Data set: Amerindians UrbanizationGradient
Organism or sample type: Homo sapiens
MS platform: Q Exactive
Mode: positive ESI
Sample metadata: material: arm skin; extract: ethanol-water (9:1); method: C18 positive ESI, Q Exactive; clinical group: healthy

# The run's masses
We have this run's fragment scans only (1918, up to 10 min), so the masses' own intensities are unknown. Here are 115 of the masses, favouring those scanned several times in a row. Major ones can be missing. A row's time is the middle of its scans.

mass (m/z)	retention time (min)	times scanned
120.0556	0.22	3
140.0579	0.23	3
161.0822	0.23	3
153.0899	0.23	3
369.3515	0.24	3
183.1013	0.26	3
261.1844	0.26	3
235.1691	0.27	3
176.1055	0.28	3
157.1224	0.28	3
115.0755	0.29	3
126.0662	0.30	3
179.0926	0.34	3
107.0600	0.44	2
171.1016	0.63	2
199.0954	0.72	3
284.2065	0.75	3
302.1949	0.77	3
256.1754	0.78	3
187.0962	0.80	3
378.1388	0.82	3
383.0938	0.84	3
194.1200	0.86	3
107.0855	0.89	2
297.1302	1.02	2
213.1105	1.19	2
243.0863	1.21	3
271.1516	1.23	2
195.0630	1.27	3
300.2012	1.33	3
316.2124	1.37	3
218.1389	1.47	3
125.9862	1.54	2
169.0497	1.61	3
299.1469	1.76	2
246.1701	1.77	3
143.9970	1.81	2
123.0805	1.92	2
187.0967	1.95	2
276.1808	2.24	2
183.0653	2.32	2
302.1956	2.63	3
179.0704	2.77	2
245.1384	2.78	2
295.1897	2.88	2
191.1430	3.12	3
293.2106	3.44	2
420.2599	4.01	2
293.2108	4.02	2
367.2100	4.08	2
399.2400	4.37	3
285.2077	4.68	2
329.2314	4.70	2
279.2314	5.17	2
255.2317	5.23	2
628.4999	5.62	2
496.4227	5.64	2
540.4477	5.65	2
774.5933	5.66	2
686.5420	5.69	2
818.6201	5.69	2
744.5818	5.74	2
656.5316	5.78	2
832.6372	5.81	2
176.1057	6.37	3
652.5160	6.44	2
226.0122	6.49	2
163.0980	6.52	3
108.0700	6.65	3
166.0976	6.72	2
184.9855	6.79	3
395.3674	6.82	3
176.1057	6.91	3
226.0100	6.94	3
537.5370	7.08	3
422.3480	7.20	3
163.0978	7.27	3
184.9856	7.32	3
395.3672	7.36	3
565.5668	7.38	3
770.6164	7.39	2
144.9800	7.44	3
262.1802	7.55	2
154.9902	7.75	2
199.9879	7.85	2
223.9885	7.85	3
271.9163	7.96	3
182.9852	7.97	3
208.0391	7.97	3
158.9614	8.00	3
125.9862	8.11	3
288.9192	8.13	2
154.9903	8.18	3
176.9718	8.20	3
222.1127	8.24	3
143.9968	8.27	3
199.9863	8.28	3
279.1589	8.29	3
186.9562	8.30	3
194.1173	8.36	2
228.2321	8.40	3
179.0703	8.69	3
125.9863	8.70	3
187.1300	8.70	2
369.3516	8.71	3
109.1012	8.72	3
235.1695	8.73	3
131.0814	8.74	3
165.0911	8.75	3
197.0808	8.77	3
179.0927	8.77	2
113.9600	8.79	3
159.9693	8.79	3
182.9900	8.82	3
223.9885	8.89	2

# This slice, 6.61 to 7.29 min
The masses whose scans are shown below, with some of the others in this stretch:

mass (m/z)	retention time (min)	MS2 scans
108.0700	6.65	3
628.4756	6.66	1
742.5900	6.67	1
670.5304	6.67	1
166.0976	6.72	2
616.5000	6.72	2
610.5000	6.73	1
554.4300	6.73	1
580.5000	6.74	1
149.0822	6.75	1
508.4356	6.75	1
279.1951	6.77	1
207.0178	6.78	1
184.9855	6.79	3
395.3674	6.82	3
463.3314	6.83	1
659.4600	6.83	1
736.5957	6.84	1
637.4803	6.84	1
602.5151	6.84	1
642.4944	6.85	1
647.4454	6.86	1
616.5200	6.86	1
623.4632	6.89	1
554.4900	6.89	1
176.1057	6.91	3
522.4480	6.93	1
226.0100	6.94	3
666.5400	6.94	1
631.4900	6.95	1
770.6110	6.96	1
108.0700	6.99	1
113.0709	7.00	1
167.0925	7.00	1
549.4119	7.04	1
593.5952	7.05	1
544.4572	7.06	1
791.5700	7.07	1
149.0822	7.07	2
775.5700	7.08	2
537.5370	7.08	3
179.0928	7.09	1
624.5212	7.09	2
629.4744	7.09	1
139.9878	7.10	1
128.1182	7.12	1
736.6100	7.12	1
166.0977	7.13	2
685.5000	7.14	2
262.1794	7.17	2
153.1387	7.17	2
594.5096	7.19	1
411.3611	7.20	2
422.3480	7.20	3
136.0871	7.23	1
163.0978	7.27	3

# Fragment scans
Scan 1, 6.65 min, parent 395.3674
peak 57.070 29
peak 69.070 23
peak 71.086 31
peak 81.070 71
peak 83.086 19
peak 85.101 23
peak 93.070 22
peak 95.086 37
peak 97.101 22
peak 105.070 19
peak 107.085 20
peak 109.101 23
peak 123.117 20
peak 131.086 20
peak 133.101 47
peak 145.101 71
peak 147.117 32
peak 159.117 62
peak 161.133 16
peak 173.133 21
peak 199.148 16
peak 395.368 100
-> C29H47+; most likely C29H50O2 as [M+H-2H2O]+. No structure assigned. Likely class: Steroids and steroid derivatives.
Assigned peaks: 57.070 C4H9+ | 69.070 C5H9+ | 71.086 C5H11+ | 81.070 C6H9+ | 83.086 C6H11+ | 85.101 C6H13+ | 93.070 C7H9+ | 95.086 C7H11+ | 97.101 C7H13+ | 105.070 C8H9+ | 107.085 C8H11+ | 109.101 C8H13+ | 123.117 C9H15+ | 131.086 C10H11+ | 133.101 C10H13+ | 145.101 C11H13+ | 147.117 C11H15+ | 159.117 C12H15+ | 161.133 C12H17+ | 173.133 C13H17+ | 199.148 C15H19+ (loss of C14H28) | 395.368 precursor

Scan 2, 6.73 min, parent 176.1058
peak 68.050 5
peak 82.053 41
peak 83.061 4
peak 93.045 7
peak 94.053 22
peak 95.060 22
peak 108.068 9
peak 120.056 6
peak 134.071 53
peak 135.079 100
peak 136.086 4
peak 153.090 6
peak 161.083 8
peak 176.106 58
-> By mass alone: 134.071 C7H8N3+, 120.056 C6H6N3+, 68.050 C4H6N+. No confident formula. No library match.

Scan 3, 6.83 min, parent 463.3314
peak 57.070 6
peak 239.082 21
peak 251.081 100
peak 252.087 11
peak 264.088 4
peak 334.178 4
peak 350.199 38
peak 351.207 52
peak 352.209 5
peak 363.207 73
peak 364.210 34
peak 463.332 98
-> Tentatively 1,4-bis(octylamino)anthracene-9,10-dione, CCCCCCCCNc1ccc(NCCCCCCCC)c2c1C(=O)c1ccccc1C2=O or a related isomer (C30H42N2O2, [M+H]+). Likely class: Anthracenes.
Assigned peaks: 57.070 C4H9+ | 239.082 C14H11N2O2+ | 251.081 C15H11N2O2+ | 350.199 C22H26N2O2+• | 351.207 C22H27N2O2+ (loss of C8H16) | 363.207 C23H27N2O2+ (loss of C7H16) | 463.332 precursor
Possible structures for C30H42N2O2 [M+H]+ (probability): 1,4-bis(octylamino)anthracene-9,10-dione, CCCCCCCCNc1ccc(NCCCCCCCC)c2c1C(=O)c1ccccc1C2=O 0.26 | 1,4-bis(2-ethylhexylamino)anthracene-9,10-dione, CCCCC(CC)CNc1ccc(NCC(CC)CCCC)c2c1C(=O)c1ccccc1C2=O 0.26 | not listed 0.48

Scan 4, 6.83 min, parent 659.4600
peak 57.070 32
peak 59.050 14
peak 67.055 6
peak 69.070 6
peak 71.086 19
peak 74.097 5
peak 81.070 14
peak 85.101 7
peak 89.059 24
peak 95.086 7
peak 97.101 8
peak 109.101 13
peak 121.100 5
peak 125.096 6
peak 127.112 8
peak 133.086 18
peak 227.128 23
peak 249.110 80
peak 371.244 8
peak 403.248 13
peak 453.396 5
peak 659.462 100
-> Tentative composition C36H64N2NaO7+. The call may need more than this one scan.
Assigned peaks: 57.070 C4H9+ | 59.050 C3H7O+ | 67.055 C5H7+ | 69.070 C5H9+ | 71.086 C5H11+ | 74.097 C4H12N+ | 81.070 C6H9+ | 85.101 C6H13+ | 95.086 C7H11+ | 97.101 C7H13+ | 109.101 C8H13+ | 127.112 C8H15O+ | 227.128 C12H19O4+ | 371.244 C20H35O6+ | 453.396 C28H53O4+ | 659.462 precursor

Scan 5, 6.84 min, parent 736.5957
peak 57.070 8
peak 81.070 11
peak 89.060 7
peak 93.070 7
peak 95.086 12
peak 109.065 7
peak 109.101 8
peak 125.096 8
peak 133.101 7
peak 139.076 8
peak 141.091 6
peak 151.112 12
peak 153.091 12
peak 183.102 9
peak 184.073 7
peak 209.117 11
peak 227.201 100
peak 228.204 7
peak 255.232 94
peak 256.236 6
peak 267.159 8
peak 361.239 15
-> C40H82NO10+; most likely C40H78O10 as [M+NH4]+. No structure assigned. A better scan would help confirm this.
Assigned peaks: 57.070 C4H9+ | 81.070 C6H9+ | 93.070 C7H9+ | 95.086 C7H11+ | 109.065 C7H9O+ | 109.101 C8H13+ | 133.101 C10H13+ | 139.076 C8H11O2+ | 141.091 C8H13O2+ | 151.112 C10H15O+ | 153.091 C9H13O2+ | 183.102 C10H15O3+ | 209.117 C12H17O3+ | 227.201 C14H27O2+ | 255.232 C16H31O2+ | 267.159 C15H23O4+ | 361.239 C22H33O4+
Possible structures for C40H78O10 [M+NH4]+ (probability): CCCCCCCCCCCCCC(=O)OCCOCCOCCOCCOCCOCCOCCOC(=O)CCCCCCCCCCC (in silico) 0.14 | not listed 0.86

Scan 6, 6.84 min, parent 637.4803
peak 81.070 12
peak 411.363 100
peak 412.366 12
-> By mass alone: 81.070 C6H9+. Tentative formulas, best first: C36H65N2O7+, score 0.24. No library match.

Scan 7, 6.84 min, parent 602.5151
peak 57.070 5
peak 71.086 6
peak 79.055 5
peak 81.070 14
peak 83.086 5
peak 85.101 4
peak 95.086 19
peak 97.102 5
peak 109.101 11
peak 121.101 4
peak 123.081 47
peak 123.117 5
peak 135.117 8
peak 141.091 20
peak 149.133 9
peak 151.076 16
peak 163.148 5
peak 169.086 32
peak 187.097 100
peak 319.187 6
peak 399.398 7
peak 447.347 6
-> C38H68NO4+; most likely C38H64O4 as [M+NH4]+. No structure assigned.
Assigned peaks: 57.070 C4H9+ | 71.086 C5H11+ | 79.055 C6H7+ | 81.070 C6H9+ | 83.086 C6H11+ | 85.101 C6H13+ | 95.086 C7H11+ | 97.102 C7H13+ | 109.101 C8H13+ | 123.117 C9H15+ | 135.117 C10H15+ | 141.091 C8H13O2+ | 149.133 C11H17+ | 151.076 C9H11O2+ | 163.148 C12H19+ | 169.086 C9H13O3+ | 187.097 C9H15O4+ | 399.398 C29H51+ | 447.347 C28H47O4+ (loss of C10H21N)

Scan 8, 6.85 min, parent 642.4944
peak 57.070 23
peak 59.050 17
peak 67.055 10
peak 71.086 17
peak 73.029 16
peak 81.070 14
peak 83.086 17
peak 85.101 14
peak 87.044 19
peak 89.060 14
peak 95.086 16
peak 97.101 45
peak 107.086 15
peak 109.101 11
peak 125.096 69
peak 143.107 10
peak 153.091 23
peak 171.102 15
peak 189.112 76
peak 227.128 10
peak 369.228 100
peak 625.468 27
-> C36H68NO8+; most likely C36H64O8 as [M+NH4]+. No structure assigned. This ion alone may not settle the call.
Assigned peaks: 57.070 C4H9+ | 59.050 C3H7O+ | 67.055 C5H7+ | 71.086 C5H11+ | 73.029 C3H5O2+ | 81.070 C6H9+ | 83.086 C6H11+ | 85.101 C6H13+ | 87.044 C4H7O2+ | 95.086 C7H11+ | 97.101 C7H13+ | 107.086 C8H11+ | 109.101 C8H13+ | 143.107 C8H15O2+ | 153.091 C9H13O2+ | 171.102 C9H15O3+ | 189.112 C9H17O4+ | 227.128 C12H19O4+ | 369.228 C20H33O6+ | 625.468 C36H65O8+ (loss of NH3)

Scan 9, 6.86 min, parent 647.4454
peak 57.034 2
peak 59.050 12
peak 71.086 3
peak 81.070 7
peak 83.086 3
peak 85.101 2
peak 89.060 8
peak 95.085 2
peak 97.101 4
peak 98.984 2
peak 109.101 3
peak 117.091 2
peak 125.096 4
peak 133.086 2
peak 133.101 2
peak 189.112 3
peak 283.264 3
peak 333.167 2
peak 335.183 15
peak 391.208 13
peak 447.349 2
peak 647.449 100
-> By mass alone: 133.101 C10H13+, 117.091 C6H13O2+, 109.101 C8H13+, 97.101 C7H13+, 95.085 C7H11+, 89.060 C4H9O2+, 85.101 C6H13+, 83.086 C6H11+, 81.070 C6H9+, 71.086 C5H11+, 59.050 C3H7O+, 57.034 C3H5O+. Commonly read as 89.060 (polyethylene glycol unit), though other structures fit. No confident formula. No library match.

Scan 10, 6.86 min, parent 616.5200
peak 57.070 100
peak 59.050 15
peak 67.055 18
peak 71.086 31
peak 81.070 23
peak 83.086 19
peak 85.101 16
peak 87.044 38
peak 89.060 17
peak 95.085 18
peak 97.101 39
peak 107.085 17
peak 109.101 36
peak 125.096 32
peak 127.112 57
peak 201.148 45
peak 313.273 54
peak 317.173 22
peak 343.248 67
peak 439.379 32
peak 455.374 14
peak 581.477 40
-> By mass alone: 127.112 C8H15O+, 109.101 C8H13+, 107.085 C8H11+, 97.101 C7H13+, 95.085 C7H11+, 89.060 C4H9O2+, 87.044 C4H7O2+, 85.101 C6H13+, 83.086 C6H11+, 81.070 C6H9+, 71.086 C5H11+, 67.055 C5H7+, 59.050 C3H7O+, 57.070 C4H9+. Commonly read as 89.060 (polyethylene glycol unit), though other structures fit. No confident formula. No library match.

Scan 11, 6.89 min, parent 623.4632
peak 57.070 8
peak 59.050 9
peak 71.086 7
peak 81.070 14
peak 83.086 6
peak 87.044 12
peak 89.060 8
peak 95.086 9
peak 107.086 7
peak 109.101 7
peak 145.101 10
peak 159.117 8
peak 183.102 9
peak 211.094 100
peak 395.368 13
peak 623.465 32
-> Tentative composition C38H64NaO5+. This ion alone may not settle the call.
Assigned peaks: 57.070 C4H9+ | 59.050 C3H7O+ | 71.086 C5H11+ | 81.070 C6H9+ | 83.086 C6H11+ | 87.044 C4H7O2+ | 95.086 C7H11+ | 107.086 C8H11+ | 109.101 C8H13+ | 145.101 C11H13+ | 159.117 C12H15+ | 183.102 C10H15O3+ | 211.094 C9H16NaO4+ | 395.368 C29H47+ | 623.465 precursor

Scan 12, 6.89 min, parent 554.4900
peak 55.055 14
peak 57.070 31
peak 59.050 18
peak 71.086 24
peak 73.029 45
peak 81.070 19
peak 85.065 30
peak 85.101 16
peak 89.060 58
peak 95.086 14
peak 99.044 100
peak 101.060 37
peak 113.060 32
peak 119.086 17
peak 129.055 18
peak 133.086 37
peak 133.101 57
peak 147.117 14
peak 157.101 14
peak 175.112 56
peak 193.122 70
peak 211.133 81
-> By mass alone: 157.101 C12H13+, 147.117 C11H15+, 133.101 C10H13+, 133.086 C6H13O3+, 129.055 C6H9O3+, 119.086 C9H11+, 113.060 C6H9O2+, 101.060 C5H9O2+, 99.044 C5H7O2+, 95.086 C7H11+, 89.060 C4H9O2+, 85.101 C6H13+, 85.065 C5H9O+, 81.070 C6H9+, 73.029 C3H5O2+, 71.086 C5H11+, 59.050 C3H7O+, 57.070 C4H9+, 55.055 C4H7+. Commonly read as 133.086 (polyethylene glycol unit), 89.060 (polyethylene glycol unit), though other structures fit. No confident formula. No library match.

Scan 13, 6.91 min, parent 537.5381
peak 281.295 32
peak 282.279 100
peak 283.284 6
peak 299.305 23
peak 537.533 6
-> Tentatively N-[2-(hexadecanoylamino)ethyl]hexadecanamide, CCCCCCCCCCCCCCCC(=O)NCCNC(=O)CCCCCCCCCCCCCCC or a related isomer (C34H68N2O2, [M+H]+). Likely class: Fatty Acyls.
Assigned peaks: 281.295 C18H37N2+ | 282.279 C18H36NO+ | 299.305 C18H39N2O+ | 537.533 precursor

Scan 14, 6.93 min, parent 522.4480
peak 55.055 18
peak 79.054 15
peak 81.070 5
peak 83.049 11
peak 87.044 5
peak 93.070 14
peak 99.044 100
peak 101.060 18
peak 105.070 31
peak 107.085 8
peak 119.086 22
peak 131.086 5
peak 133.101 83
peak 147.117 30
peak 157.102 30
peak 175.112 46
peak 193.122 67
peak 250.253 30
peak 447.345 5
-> By mass alone: 157.102 C12H13+, 147.117 C11H15+, 133.101 C10H13+, 119.086 C9H11+, 107.085 C8H11+, 105.070 C8H9+, 99.044 C5H7O2+, 93.070 C7H9+, 83.049 C5H7O+, 79.054 C6H7+, 55.055 C4H7+. No confident formula. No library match.

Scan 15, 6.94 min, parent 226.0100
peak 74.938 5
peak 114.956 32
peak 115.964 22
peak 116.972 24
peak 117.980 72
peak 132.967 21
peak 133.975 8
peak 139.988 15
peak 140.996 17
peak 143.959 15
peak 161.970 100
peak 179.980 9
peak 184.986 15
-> Reads as inorganic or metal-containing ion.

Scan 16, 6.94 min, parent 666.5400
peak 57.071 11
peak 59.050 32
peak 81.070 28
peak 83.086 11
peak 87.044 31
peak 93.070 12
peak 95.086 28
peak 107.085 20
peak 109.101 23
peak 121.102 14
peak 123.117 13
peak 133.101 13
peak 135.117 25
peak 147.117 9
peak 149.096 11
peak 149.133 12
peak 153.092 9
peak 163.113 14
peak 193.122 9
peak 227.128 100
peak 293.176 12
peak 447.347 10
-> By mass alone: 163.113 C11H15O+, 153.092 C9H13O2+, 149.133 C11H17+, 149.096 C10H13O+, 147.117 C11H15+, 135.117 C10H15+, 133.101 C10H13+, 123.117 C9H15+, 109.101 C8H13+, 107.085 C8H11+, 95.086 C7H11+, 93.070 C7H9+, 87.044 C4H7O2+, 83.086 C6H11+, 81.070 C6H9+, 59.050 C3H7O+, 57.071 C4H9+. No confident formula. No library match.

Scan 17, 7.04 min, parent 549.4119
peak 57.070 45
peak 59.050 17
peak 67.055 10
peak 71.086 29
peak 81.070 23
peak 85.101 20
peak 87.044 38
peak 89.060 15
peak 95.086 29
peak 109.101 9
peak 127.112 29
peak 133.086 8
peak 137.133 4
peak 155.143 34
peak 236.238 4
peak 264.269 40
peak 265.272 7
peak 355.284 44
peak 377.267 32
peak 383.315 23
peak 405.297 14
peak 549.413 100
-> C31H58NaO6+; most likely C31H58O6 as [M+Na]+. No structure assigned. Likely class: Glycerolipids.
Assigned peaks: 57.070 C4H9+ | 59.050 C3H7O+ | 67.055 C5H7+ | 71.086 C5H11+ | 81.070 C6H9+ | 85.101 C6H13+ | 87.044 C4H7O2+ | 95.086 C7H11+ | 109.101 C8H13+ | 127.112 C8H15O+ | 137.133 C10H17+ | 155.143 C10H19O+ | 355.284 C21H39O4+ (loss of C10H19NaO2) | 377.267 C21H38NaO4+ (loss of C10H20O2) | 405.297 C23H42NaO4+ (loss of C8H16O2) | 549.413 precursor

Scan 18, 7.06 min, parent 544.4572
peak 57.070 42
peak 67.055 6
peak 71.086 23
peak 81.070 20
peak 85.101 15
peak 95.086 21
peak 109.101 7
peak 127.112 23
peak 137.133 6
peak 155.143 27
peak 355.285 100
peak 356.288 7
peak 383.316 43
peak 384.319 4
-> Appears at about the same time as scan 17, and the two masses fit one molecule, C31H58O6, as [M+Na]+ there and [M+NH4]+ here. That would make the ion C31H62NO6+.
Assigned peaks: 57.070 C4H9+ | 67.055 C5H7+ | 71.086 C5H11+ | 81.070 C6H9+ | 85.101 C6H13+ | 95.086 C7H11+ | 109.101 C8H13+ | 127.112 C8H15O+ | 137.133 C10H17+ | 155.143 C10H19O+ | 355.285 C21H39O4+ (loss of C10H23NO2) | 383.316 C23H43O4+ (loss of C8H19NO2)

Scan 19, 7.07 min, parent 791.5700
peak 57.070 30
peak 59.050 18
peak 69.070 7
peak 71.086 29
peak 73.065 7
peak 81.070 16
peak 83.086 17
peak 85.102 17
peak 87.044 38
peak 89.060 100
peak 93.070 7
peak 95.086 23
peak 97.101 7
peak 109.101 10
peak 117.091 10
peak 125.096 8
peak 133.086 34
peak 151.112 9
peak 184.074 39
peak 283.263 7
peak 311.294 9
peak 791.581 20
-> By mass alone: 151.112 C10H15O+, 133.086 C6H13O3+, 109.101 C8H13+, 97.101 C7H13+, 95.086 C7H11+, 93.070 C7H9+, 89.060 C4H9O2+, 87.044 C4H7O2+, 85.102 C6H13+, 83.086 C6H11+, 81.070 C6H9+, 73.065 C4H9O+, 71.086 C5H11+, 69.070 C5H9+, 59.050 C3H7O+, 57.070 C4H9+. Commonly read as 133.086 (polyethylene glycol unit), 89.060 (polyethylene glycol unit), though other structures fit. No confident formula. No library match.

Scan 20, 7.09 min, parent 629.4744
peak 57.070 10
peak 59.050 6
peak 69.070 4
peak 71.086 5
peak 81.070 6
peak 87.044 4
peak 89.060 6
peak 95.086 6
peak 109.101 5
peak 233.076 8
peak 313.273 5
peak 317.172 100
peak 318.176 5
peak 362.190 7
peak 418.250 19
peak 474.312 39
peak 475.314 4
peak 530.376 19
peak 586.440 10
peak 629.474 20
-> Tentative composition C37H66NaO6+. This ion alone may not settle the call.
Assigned peaks: 57.070 C4H9+ | 59.050 C3H7O+ | 69.070 C5H9+ | 71.086 C5H11+ | 81.070 C6H9+ | 87.044 C4H7O2+ | 95.086 C7H11+ | 109.101 C8H13+ | 313.273 C19H37O3+ | 317.172 C17H26NaO4+ | 629.474 precursor

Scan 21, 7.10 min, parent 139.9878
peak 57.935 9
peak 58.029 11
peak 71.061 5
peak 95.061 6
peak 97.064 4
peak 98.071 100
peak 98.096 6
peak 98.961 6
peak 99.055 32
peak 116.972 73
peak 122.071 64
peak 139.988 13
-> Reads as inorganic or metal-containing ion. A better scan would help confirm this.

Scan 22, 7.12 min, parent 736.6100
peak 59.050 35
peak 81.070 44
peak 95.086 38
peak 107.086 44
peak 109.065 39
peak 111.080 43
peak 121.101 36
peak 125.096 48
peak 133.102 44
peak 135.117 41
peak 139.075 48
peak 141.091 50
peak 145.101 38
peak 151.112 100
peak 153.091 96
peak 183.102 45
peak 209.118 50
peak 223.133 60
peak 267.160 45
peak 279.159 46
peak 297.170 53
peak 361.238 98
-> Tentative formulas, best first: C44H82NO7+, score 0.83. If right, neutral C44H81NO7, [M+H]+. Assuming C44H82NO7+: assigned ions: 361.238 C22H33O4+, 297.170 C16H25O5+, 279.159 C16H23O4+, 267.160 C15H23O4+, 223.133 C13H19O3+, 209.118 C12H17O3+, 183.102 C10H15O3+, 153.091 C9H13O2+, 151.112 C10H15O+, 145.101 C11H13+, 141.091 C8H13O2+, 139.075 C8H11O2+, 135.117 C10H15+, 133.102 C10H13+, 111.080 C7H11O+, 109.065 C7H9O+, 107.086 C8H11+, 95.086 C7H11+, 81.070 C6H9+, 59.050 C3H7O+. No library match.

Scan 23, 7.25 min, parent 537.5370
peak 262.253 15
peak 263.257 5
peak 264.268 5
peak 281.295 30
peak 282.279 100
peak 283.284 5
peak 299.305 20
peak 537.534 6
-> C34H69N2O2+; most likely C34H68N2O2 as [M+H]+. No structure assigned.
Assigned peaks: 262.253 C18H32N+ | 264.268 C18H34N+ | 281.295 C18H37N2+ | 282.279 C18H36NO+ | 299.305 C18H39N2O+ | 537.534 precursor
Possible structures for C34H68N2O2 [M+H]+ (probability): N-[2-(hexadecanoylamino)ethyl]hexadecanamide, CCCCCCCCCCCCCCCC(=O)NCCNC(=O)CCCCCCCCCCCCCCC 0.45 | 2-hexyl-N-[2-(2-hexyldecanoylamino)ethyl]decanamide, CCCCCCCCC(CCCCCC)C(=O)NCCNC(=O)C(CCCCCC)CCCCCCCC 0.04 | not listed 0.51

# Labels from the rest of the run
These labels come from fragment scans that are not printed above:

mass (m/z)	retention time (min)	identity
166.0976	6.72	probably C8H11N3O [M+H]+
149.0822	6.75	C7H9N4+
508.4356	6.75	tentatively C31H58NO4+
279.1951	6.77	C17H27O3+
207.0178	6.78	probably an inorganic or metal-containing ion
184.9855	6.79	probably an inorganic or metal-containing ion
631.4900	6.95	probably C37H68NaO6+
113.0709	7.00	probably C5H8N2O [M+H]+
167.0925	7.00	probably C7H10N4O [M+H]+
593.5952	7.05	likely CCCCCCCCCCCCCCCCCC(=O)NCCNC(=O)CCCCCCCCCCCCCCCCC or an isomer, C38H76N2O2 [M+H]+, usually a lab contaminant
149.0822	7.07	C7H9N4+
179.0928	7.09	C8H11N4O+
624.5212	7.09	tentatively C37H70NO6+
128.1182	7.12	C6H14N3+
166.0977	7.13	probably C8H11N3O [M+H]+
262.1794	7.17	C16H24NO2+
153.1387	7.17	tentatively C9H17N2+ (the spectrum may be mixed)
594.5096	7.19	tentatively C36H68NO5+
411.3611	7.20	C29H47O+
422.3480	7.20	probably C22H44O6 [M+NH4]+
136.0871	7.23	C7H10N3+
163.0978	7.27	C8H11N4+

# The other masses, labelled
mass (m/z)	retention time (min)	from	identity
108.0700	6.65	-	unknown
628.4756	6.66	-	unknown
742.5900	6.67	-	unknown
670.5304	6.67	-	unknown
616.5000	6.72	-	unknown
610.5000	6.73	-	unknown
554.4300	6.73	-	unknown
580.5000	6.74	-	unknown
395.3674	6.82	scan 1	probably C29H50O2 [M+H-2H2O]+
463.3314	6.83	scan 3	tentatively 1,4-bis(octylamino)anthracene-9,10-dione or an isomer, C30H42N2O2 [M+H]+, usually a lab contaminant
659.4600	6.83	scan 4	tentatively C36H64N2NaO7+
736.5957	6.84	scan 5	probably C40H78O10 [M+NH4]+
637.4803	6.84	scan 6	unknown
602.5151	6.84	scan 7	probably C38H64O4 [M+NH4]+
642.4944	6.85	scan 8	probably C36H64O8 [M+NH4]+
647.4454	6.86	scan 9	unknown
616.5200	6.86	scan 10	unknown
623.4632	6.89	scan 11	tentatively C38H64NaO5+
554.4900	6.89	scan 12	unknown
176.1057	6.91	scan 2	unknown
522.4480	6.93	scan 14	unknown
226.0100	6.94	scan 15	probably an inorganic or metal-containing ion
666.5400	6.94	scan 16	unknown
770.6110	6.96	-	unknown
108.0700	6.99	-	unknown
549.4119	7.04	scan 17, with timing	probably [M+Na]+ of the molecule that gives 544.4572 (C31H58O6)
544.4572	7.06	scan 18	probably C31H58O6 [M+NH4]+
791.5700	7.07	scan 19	unknown
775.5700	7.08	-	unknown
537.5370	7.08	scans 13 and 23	tentatively N-[2-(hexadecanoylamino)ethyl]hexadecanamide or an isomer, C34H68N2O2 [M+H]+, usually a lab contaminant
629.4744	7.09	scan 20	tentatively C37H66NaO6+
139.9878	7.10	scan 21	probably an inorganic or metal-containing ion
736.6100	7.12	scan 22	unknown
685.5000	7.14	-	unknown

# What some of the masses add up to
- At 7.06 min, 2 masses probably come from one molecule, C31H58O6: 544.4572 [M+NH4]+ and 549.4119 [M+Na]+.